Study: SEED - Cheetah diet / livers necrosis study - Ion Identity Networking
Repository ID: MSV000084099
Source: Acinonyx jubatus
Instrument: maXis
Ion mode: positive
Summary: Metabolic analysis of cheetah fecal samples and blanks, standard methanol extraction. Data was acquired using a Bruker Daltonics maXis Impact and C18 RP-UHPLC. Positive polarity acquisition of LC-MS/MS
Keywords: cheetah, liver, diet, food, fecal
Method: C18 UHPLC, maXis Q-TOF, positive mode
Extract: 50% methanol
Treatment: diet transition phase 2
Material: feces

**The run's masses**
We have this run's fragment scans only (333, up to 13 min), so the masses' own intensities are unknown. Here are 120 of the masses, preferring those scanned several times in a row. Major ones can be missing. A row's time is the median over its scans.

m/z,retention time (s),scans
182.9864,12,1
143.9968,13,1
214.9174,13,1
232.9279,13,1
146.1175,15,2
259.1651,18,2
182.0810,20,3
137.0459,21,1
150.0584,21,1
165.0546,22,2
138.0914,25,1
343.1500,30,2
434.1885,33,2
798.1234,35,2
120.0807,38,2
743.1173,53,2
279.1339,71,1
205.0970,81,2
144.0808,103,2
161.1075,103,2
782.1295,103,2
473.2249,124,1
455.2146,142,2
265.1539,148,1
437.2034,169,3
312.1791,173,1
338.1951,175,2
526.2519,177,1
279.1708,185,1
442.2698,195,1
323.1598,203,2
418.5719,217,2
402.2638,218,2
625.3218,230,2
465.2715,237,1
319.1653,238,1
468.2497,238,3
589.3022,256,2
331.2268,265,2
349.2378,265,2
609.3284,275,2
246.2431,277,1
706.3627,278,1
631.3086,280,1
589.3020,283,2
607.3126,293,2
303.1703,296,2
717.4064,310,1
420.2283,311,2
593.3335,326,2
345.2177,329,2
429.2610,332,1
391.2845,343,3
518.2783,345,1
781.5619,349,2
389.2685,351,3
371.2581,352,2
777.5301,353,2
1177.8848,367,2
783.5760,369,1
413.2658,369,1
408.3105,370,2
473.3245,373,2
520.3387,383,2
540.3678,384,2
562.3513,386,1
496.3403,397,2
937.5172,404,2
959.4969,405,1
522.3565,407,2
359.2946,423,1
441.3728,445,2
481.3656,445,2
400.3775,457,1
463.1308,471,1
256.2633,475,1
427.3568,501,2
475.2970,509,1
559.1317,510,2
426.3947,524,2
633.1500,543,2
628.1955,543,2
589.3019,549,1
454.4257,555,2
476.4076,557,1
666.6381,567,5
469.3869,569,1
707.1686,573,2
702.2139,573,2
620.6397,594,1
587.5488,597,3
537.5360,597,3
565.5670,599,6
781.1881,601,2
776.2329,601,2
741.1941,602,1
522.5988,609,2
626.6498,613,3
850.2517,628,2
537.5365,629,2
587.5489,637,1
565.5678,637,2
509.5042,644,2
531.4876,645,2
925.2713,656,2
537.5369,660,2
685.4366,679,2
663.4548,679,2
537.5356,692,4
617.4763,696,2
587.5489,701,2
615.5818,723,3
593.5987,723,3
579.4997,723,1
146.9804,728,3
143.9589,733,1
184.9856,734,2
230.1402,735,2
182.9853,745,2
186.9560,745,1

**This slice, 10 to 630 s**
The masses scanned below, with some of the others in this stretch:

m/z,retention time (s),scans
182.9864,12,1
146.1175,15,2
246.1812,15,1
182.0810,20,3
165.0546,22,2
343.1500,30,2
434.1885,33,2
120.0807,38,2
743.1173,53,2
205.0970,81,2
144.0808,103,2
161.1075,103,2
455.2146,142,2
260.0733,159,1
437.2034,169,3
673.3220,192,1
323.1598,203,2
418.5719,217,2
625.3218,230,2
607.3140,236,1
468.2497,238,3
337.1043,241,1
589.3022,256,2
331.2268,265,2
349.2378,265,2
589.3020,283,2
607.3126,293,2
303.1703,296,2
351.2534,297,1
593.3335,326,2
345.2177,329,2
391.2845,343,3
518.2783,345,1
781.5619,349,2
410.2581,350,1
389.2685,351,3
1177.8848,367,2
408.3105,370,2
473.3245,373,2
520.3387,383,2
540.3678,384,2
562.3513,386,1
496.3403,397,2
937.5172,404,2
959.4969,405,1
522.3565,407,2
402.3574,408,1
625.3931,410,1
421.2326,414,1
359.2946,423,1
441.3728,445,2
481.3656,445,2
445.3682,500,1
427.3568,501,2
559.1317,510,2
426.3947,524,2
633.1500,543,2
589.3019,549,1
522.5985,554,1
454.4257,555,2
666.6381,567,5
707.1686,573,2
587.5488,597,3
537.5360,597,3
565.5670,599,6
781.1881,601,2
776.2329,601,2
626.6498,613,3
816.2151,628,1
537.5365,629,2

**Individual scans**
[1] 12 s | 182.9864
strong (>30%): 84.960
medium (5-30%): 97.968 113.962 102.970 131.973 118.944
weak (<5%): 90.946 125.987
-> Reads as inorganic or metal-containing ion.

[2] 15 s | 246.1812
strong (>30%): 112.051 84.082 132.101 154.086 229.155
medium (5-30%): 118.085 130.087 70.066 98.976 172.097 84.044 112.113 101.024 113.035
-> Tentatively N8-succinylspermidine, NCCCNCCCCNC(=O)CCC(=O)O (C11H23N3O3, [M+H]+).
Structure candidates for C11H23N3O3 [M+H]+, most likely first:
N8-succinylspermidine, NCCCNCCCCNC(=O)CCC(=O)O, p=60%
4-[4-aminobutyl(3-aminopropyl)amino]-4-oxobutanoic acid, NCCCCN(CCCN)C(=O)CCC(=O)O, p=4%
not listed, p=36%
Peak formulas, by exact mass:
70.066 C4H8N+ (loss of C7H16N2O3)
84.044 C4H6NO+ (loss of C7H18N2O2)
84.082 C5H10N+ (loss of C6H14N2O3)
101.024 C4H5O3+ (loss of C7H19N3)
112.051 C4H6N3O+
112.113 C7H14N+ (loss of C4H10N2O3)
113.035 C4H5N2O2+
118.085 C5H12NO2+ (loss of C6H12N2O)
130.087 C6H12NO2+ (loss of C5H12N2O)
132.101 C6H14NO2+ (loss of C5H10N2O)
154.086 C8H12NO2+
172.097 C8H14NO3+ (loss of C3H10N2)
229.155 C11H21N2O3+ (loss of NH3)

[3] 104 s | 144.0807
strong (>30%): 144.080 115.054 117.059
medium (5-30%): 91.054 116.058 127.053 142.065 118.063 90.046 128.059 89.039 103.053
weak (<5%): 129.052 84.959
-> Composition C10H10N+; not identified further. This scan alone may not settle the call.
Peak formulas, by exact mass:
89.039 C7H5+ (loss of C3H5N)
91.054 C7H7+ (loss of C3H3N)
115.054 C9H7+ (loss of CH3N)
127.053 C10H7+ (loss of NH3)
144.080 precursor

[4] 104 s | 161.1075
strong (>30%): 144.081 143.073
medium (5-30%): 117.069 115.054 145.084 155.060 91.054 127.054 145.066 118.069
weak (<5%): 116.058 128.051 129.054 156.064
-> [M+H]+ of C10H12N2, probably Tryptamine, NCCc1c[nH]c2ccccc12. Likely class: Indoles and derivatives.
Structure candidates for C10H12N2 [M+H]+, most likely first:
Tryptamine, NCCc1c[nH]c2ccccc12, p=83%
not listed, p=17%
Peak formulas, by exact mass:
91.054 C7H7+ (loss of C3H6N2)
115.054 C9H7+ (loss of CH6N2)
143.073 C10H9N+•
144.081 C10H10N+ (loss of NH3)

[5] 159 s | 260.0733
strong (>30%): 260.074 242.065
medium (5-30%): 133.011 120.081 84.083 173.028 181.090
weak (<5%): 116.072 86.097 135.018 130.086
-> Small ions: 130.086 C6H12NO2+, 120.081 C8H10N+. Possible markers: 120.081 (phenylalanine immonium).

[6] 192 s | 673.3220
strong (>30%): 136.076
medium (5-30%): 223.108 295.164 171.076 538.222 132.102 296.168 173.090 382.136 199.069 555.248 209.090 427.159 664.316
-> Small ions: 171.076 C7H11N2O3+, 136.076 C8H10NO+, 132.102 C6H14NO2+. Possible markers: 136.076 (tyrosine immonium).

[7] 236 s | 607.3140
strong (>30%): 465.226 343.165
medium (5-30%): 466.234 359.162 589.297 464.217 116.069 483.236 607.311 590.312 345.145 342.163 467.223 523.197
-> Likely formula C33H42N4O7 ([M+H]+, ion C33H43N4O7+). Likely class: Tetrapyrroles and derivatives. This scan alone may not settle the call.
Peak formulas, by exact mass:
343.165 C19H23N2O4+
345.145 C18H21N2O5+
359.162 C22H21N3O2+•
464.217 C26H30N3O5+ (loss of C7H13NO2)
466.234 C26H32N3O5+ (loss of C7H11NO2)
467.223 C31H31O4+
607.311 precursor

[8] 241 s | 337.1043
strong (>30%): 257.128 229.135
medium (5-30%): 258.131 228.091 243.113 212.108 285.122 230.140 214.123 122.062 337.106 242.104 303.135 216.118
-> Reads as siloxane background ion. This scan alone may not settle the call.

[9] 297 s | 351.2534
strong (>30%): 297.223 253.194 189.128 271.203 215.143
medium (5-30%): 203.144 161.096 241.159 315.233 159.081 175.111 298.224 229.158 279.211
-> Ion formula probably C21H35O4+. This ion alone may not settle the call.

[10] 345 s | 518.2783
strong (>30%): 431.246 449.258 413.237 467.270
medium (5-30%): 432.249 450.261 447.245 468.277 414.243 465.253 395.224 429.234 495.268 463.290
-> Ranked ion formulas (unconfirmed): C25H44NO8S+, score 0.30.

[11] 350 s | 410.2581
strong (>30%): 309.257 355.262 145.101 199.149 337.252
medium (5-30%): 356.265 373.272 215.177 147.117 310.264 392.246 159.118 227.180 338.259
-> Small ions: 147.117 C11H15+, 145.101 C11H13+.

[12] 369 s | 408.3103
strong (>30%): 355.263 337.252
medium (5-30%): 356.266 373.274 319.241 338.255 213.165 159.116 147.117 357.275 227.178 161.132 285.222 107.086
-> [M+NH4]+ of C24H38O4; a weak lead is 7alpha-hydroxy-3-oxo-5beta-cholan-24-oate, CC(CCC(=O)O)C1CCC2C3C(O)CC4CC(=O)CCC4(C)C3CCC12C or something close to it. Likely class: Steroids and steroid derivatives.
Structure candidates for C24H38O4 [M+NH4]+, most likely first:
7alpha-hydroxy-3-oxo-5beta-cholan-24-oate, CC(CCC(=O)O)C1CCC2C3C(O)CC4CC(=O)CCC4(C)C3CCC12C, p=41%
12alpha-hydroxy-3-oxo-5beta-cholan-24-oate, CC(CCC(=O)O)C1CCC2C3CCC4CC(=O)CCC4(C)C3CC(O)C12C, p=24%
3beta-Hydroxy-11-oxo-5beta-cholan-24-oic Acid, CC(CCC(=O)O)C1CCC2C3CCC4CC(O)CCC4(C)C3C(=O)CC12C, p=6%
CC(CCC(=O)O)C1CCC2C3CC(=O)C4CC(O)CCC4(C)C3CCC12C, p=5%
not listed, p=24%
Peak formulas, by exact mass:
107.086 C8H11+
147.117 C11H15+
159.116 C12H15+
161.132 C12H17+
213.165 C16H21+
337.252 C24H33O+
355.263 C24H35O2+ (loss of 2 H2O + NH3)
373.274 C24H37O3+ (loss of H2O + NH3)

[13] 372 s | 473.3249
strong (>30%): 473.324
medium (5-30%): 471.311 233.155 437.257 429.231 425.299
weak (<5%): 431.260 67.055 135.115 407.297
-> Ion formula probably C27H46NaO5+. This scan alone may not settle the call.

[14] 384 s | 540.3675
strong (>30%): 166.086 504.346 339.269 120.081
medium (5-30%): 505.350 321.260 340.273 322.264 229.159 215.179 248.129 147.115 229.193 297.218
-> [M+H]+ of C33H49NO5, probably Phe-DCA, CC(CCC(=O)NC(Cc1ccccc1)C(=O)O)C1CCC2C3CCC4CC(O)CCC4(C)C3CC(O)C12C. Likely class: Steroids and steroid derivatives.
Structure candidates for C33H49NO5 [M+H]+, most likely first:
Phe-DCA, CC(CCC(=O)NC(Cc1ccccc1)C(=O)O)C1CCC2C3CCC4CC(O)CCC4(C)C3CC(O)C12C, p=72%
Phenylalanine conjugated chenodeoxycholic acid, CC(CCC(=O)NC(Cc1ccccc1)C(=O)O)C1CCC2C3C(O)CC4CC(O)CCC4(C)C3CCC12C, p=4%
not listed, p=24%
Peak formulas, by exact mass:
120.081 C8H10N+ phenylalanine immonium
166.086 C9H12NO2+ (*NC(Cc1ccccc1)C(=O)O)
215.179 C16H23+
229.159 C16H21O+
248.129 C14H18NO3+ (*C(C)CCC(=O)NC(Cc1ccccc1)C(=O)O)
339.269 C24H35O+
504.346 C33H46NO3+ (loss of 2 H2O)

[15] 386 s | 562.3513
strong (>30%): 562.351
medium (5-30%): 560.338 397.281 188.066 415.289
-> Comes out with scan 14, and together they fit one molecule, C33H49NO5, as [M+H]+ there and [M+Na]+ here. The ion is then C33H49NNaO5+.

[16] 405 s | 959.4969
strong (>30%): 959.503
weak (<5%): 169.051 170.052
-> Ion formula probably C49H76NaO17+. This scan alone may not settle the call.
Peak formulas, by exact mass:
169.051 C8H9O4+
959.503 precursor

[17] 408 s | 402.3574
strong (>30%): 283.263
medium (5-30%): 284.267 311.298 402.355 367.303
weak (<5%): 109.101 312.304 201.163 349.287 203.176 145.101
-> [M]+ of C23H48NO4; a weak lead is 2-hexadecanoyloxyethyl-bis(2-hydroxyethyl)-methylazanium, CCCCCCCCCCCCCCCC(=O)OCC[N+](C)(CCO)CCO or something close to it.
Peak formulas, by exact mass:
109.101 C8H13+
283.263 C18H35O2+ (loss of C5H13NO2)
402.355 precursor

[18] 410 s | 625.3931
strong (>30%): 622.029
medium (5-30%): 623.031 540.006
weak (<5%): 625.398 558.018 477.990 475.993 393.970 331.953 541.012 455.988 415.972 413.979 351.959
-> Ion formula probably C34H57O10+. The call may need more than this one scan. Some main peaks are unassigned, so the spectrum may be mixed.

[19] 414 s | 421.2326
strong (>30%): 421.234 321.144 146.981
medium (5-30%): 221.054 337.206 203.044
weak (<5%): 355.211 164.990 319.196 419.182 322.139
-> [M+Na]+ of C18H39O7P: Tri(butoxyethyl)phosphate, CCCCOCCOP(=O)(OCCOCCCC)OCCOCCCC, or an isomer much like it. This scan alone may not settle the call.
Peak formulas, by exact mass:
146.981 C2H5NaO4P+
203.044 C6H13NaO4P+
321.144 C12H27NaO6P+ (loss of C6H12O)
421.234 precursor

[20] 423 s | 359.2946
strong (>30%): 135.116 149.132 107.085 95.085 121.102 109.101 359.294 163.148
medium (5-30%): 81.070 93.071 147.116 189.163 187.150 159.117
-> Tentatively Lithocholic acid, CC(CCC(=O)O)C1CCC2C3CCC4CC(O)CCC4(C)C3CCC12C (C24H40O3, [M+H-H2O]+). Likely class: Steroids and steroid derivatives.
Structure candidates for C24H40O3 [M+H-H2O]+, most likely first:
Lithocholic acid, CC(CCC(=O)O)C1CCC2C3CCC4CC(O)CCC4(C)C3CCC12C, p=59%
CC(CCC(=O)O)C1CCC2C3CCC4CCCC(O)C4(C)C3CCC12C, p=4%
7alpha-Hydroxy-5beta-cholan-24-oic Acid, CC(CCC(=O)O)C1CCC2C3C(O)CC4CCCCC4(C)C3CCC12C, p=3%
not listed, p=34%
Peak formulas, by exact mass:
81.070 C6H9+
95.085 C7H11+
107.085 C8H11+
109.101 C8H13+
121.102 C9H13+
135.116 C10H15+
147.116 C11H15+
149.132 C11H17+
159.117 C12H15+
163.148 C12H19+ (loss of C12H20O2)
189.163 C14H21+ (loss of C10H18O2)
359.294 precursor

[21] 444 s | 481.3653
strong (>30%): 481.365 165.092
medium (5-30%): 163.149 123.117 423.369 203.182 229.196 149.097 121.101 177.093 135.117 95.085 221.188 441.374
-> Likely formula C30H50O3 ([M+Na]+, ion C30H50NaO3+). This scan alone may not settle the call.
Peak formulas, by exact mass:
95.085 C7H11+
121.101 C9H13+
123.117 C9H15+
135.117 C10H15+
163.149 C12H19+
165.092 C10H13O2+
221.188 C13H26NaO+
229.196 C17H25+
441.374 C30H49O2+ (loss of HNaO)
481.365 precursor

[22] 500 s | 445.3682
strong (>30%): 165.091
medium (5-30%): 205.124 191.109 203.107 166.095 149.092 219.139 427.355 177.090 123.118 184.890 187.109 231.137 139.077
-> Composition C29H49O3+; not identified further. Likely class: Prenol lipids. This scan alone may not settle the call.
Peak formulas, by exact mass:
165.091 C10H13O2+
203.107 C13H15O2+
219.139 C14H19O2+
231.137 C15H19O2+

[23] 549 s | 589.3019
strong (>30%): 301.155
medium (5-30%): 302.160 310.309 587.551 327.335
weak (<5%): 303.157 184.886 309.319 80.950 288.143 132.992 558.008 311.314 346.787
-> Likely formula C33H40N4O6 ([M+H]+, ion C33H41N4O6+).
Structure candidates for C33H40N4O6 [M+H]+, most likely first:
CCC1=C(C)C(=Cc2[nH]c(Cc3[nH]c(C=C4NC(=O)C(CC)=C4C)c(C)c3CCC(=O)O)c(CCC(=O)O)c2C)NC1=O, p=25%
CCC1=C(C)C(=Cc2[nH]c(Cc3[nH]c(C=C4NC(=O)C(C)=C4CC)c(C)c3CCC(=O)O)c(CCC(=O)O)c2C)NC1=O, p=20%
CCC1=C(C)C(=O)N=C1Cc1[nH]c(Cc2[nH]c(CC3=NC(=O)C(C)=C3CC)c(C)c2CCC(=O)O)c(CCC(=O)O)c1C, p=6%
CCC1=C(C)C(=O)NC1=Cc1[nH]c(Cc2[nH]c(CC3=NC(=O)C(C)=C3CC)c(CCC(=O)O)c2C)c(C)c1CCC(=O)O, p=4%
not listed, p=45%
Peak formulas, by exact mass:
301.155 C17H21N2O3+

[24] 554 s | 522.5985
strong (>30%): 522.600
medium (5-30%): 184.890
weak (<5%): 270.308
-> Ion formula probably C36H76N+. This scan alone may not settle the call.

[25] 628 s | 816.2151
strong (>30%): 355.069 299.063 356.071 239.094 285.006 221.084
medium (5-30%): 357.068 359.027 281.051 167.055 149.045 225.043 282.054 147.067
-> Small ions: 149.045 C5H9O5+, 147.067 C7H7N4+.

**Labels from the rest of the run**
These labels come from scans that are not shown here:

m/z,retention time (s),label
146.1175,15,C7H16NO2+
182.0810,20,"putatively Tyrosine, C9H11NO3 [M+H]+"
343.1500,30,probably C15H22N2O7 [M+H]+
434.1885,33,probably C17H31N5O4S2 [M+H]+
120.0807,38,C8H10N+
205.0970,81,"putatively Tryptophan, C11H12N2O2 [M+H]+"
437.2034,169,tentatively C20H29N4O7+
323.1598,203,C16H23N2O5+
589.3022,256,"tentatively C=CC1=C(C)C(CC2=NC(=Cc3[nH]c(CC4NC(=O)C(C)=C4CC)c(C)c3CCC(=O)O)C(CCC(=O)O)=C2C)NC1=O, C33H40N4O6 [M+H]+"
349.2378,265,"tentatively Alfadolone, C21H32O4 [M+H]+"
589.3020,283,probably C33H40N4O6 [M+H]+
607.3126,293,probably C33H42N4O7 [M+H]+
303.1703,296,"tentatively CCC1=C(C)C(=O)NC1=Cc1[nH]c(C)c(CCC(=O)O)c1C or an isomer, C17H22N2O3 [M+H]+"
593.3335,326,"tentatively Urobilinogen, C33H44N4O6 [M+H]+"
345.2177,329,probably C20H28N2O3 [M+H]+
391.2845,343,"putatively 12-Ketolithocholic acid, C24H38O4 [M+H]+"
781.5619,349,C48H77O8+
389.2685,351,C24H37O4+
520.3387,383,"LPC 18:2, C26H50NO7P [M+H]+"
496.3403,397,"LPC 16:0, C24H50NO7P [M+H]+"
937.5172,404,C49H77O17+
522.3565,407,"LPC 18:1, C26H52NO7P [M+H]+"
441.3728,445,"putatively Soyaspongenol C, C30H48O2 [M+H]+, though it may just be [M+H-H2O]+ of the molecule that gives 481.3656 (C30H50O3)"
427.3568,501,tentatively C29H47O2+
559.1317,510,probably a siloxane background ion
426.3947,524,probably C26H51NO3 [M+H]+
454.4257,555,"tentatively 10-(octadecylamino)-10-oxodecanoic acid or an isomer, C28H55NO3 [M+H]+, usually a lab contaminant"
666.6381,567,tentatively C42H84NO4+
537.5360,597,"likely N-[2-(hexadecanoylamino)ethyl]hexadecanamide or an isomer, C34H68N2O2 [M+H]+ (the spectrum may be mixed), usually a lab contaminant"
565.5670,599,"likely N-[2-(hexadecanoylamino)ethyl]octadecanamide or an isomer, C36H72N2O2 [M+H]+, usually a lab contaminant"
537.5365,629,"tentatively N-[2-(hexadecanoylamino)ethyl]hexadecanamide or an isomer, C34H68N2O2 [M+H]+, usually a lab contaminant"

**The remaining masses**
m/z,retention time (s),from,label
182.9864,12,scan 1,probably an inorganic or metal-containing ion
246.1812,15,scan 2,"tentatively N8-succinylspermidine, C11H23N3O3 [M+H]+"
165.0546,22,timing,probably [M+H-NH3]+ of the molecule that gives 182.0810 (putatively Tyrosine)
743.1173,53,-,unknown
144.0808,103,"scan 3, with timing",probably [M+H-NH3]+ of the molecule that gives 161.1075 (likely Tryptamine)
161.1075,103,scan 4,"likely Tryptamine, C10H12N2 [M+H]+"
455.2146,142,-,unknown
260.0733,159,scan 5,unknown
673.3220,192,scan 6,unknown
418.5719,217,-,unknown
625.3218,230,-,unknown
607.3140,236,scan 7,probably C33H42N4O7 [M+H]+
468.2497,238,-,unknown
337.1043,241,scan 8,probably a siloxane background ion
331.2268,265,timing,probably [M+H-H2O]+ of the molecule that gives 349.2378 (tentatively Alfadolone)
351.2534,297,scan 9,tentatively C21H35O4+
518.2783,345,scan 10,unknown
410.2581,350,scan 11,unknown
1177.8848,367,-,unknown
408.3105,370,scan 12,"tentatively 7alpha-hydroxy-3-oxo-5beta-cholan-24-oate or an isomer, C24H38O4 [M+NH4]+"
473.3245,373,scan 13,tentatively C27H46NaO5+
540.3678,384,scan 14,"likely Phe-DCA, C33H49NO5 [M+H]+"
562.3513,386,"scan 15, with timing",probably [M+Na]+ of the molecule that gives 540.3678 (likely Phe-DCA)
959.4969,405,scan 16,tentatively C49H76NaO17+
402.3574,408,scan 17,"tentatively 2-hexadecanoyloxyethyl-bis(2-hydroxyethyl)-methylazanium or an isomer, C23H48NO4 [M]+, usually a lab contaminant"
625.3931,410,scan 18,tentatively C34H57O10+ (the spectrum may be mixed)
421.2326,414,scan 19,"likely Tri(butoxyethyl)phosphate or an isomer, C18H39O7P [M+Na]+, usually a lab contaminant"
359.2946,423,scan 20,"tentatively Lithocholic acid, C24H40O3 [M+H-H2O]+"
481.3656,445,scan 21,probably C30H50O3 [M+Na]+
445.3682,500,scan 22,probably C29H49O3+
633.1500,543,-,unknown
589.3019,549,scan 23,probably C33H40N4O6 [M+H]+
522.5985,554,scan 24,tentatively C36H76N+
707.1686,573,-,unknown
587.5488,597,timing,"probably [M+Na]+ of the molecule that gives 565.5670 (likely N-[2-(hexadecanoylamino)ethyl]octadecanamide or an isomer), usually a lab contaminant"
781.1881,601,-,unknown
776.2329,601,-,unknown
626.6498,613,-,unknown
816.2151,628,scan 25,unknown

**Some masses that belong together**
- At 20 s, 2 masses probably come from one molecule, putatively Tyrosine (C9H11NO3): 182.0810 [M+H]+ and 165.0546 [M+H-NH3]+.
- At 103 s, 2 masses probably come from one molecule, likely Tryptamine (C10H12N2): 161.1075 [M+H]+ and 144.0808 [M+H-NH3]+.
- At 265 s, 2 masses probably come from one molecule, tentatively Alfadolone (C21H32O4): 349.2378 [M+H]+ and 331.2268 [M+H-H2O]+.
- At 384 s, 2 masses probably come from one molecule, likely Phe-DCA (C33H49NO5): 540.3678 [M+H]+ and 562.3513 [M+Na]+.
- At 599 s, 2 masses probably come from one molecule, likely N-[2-(hexadecanoylamino)ethyl]octadecanamide or an isomer (C36H72N2O2), usually a lab contaminant: 565.5670 [M+H]+ and 587.5488 [M+Na]+.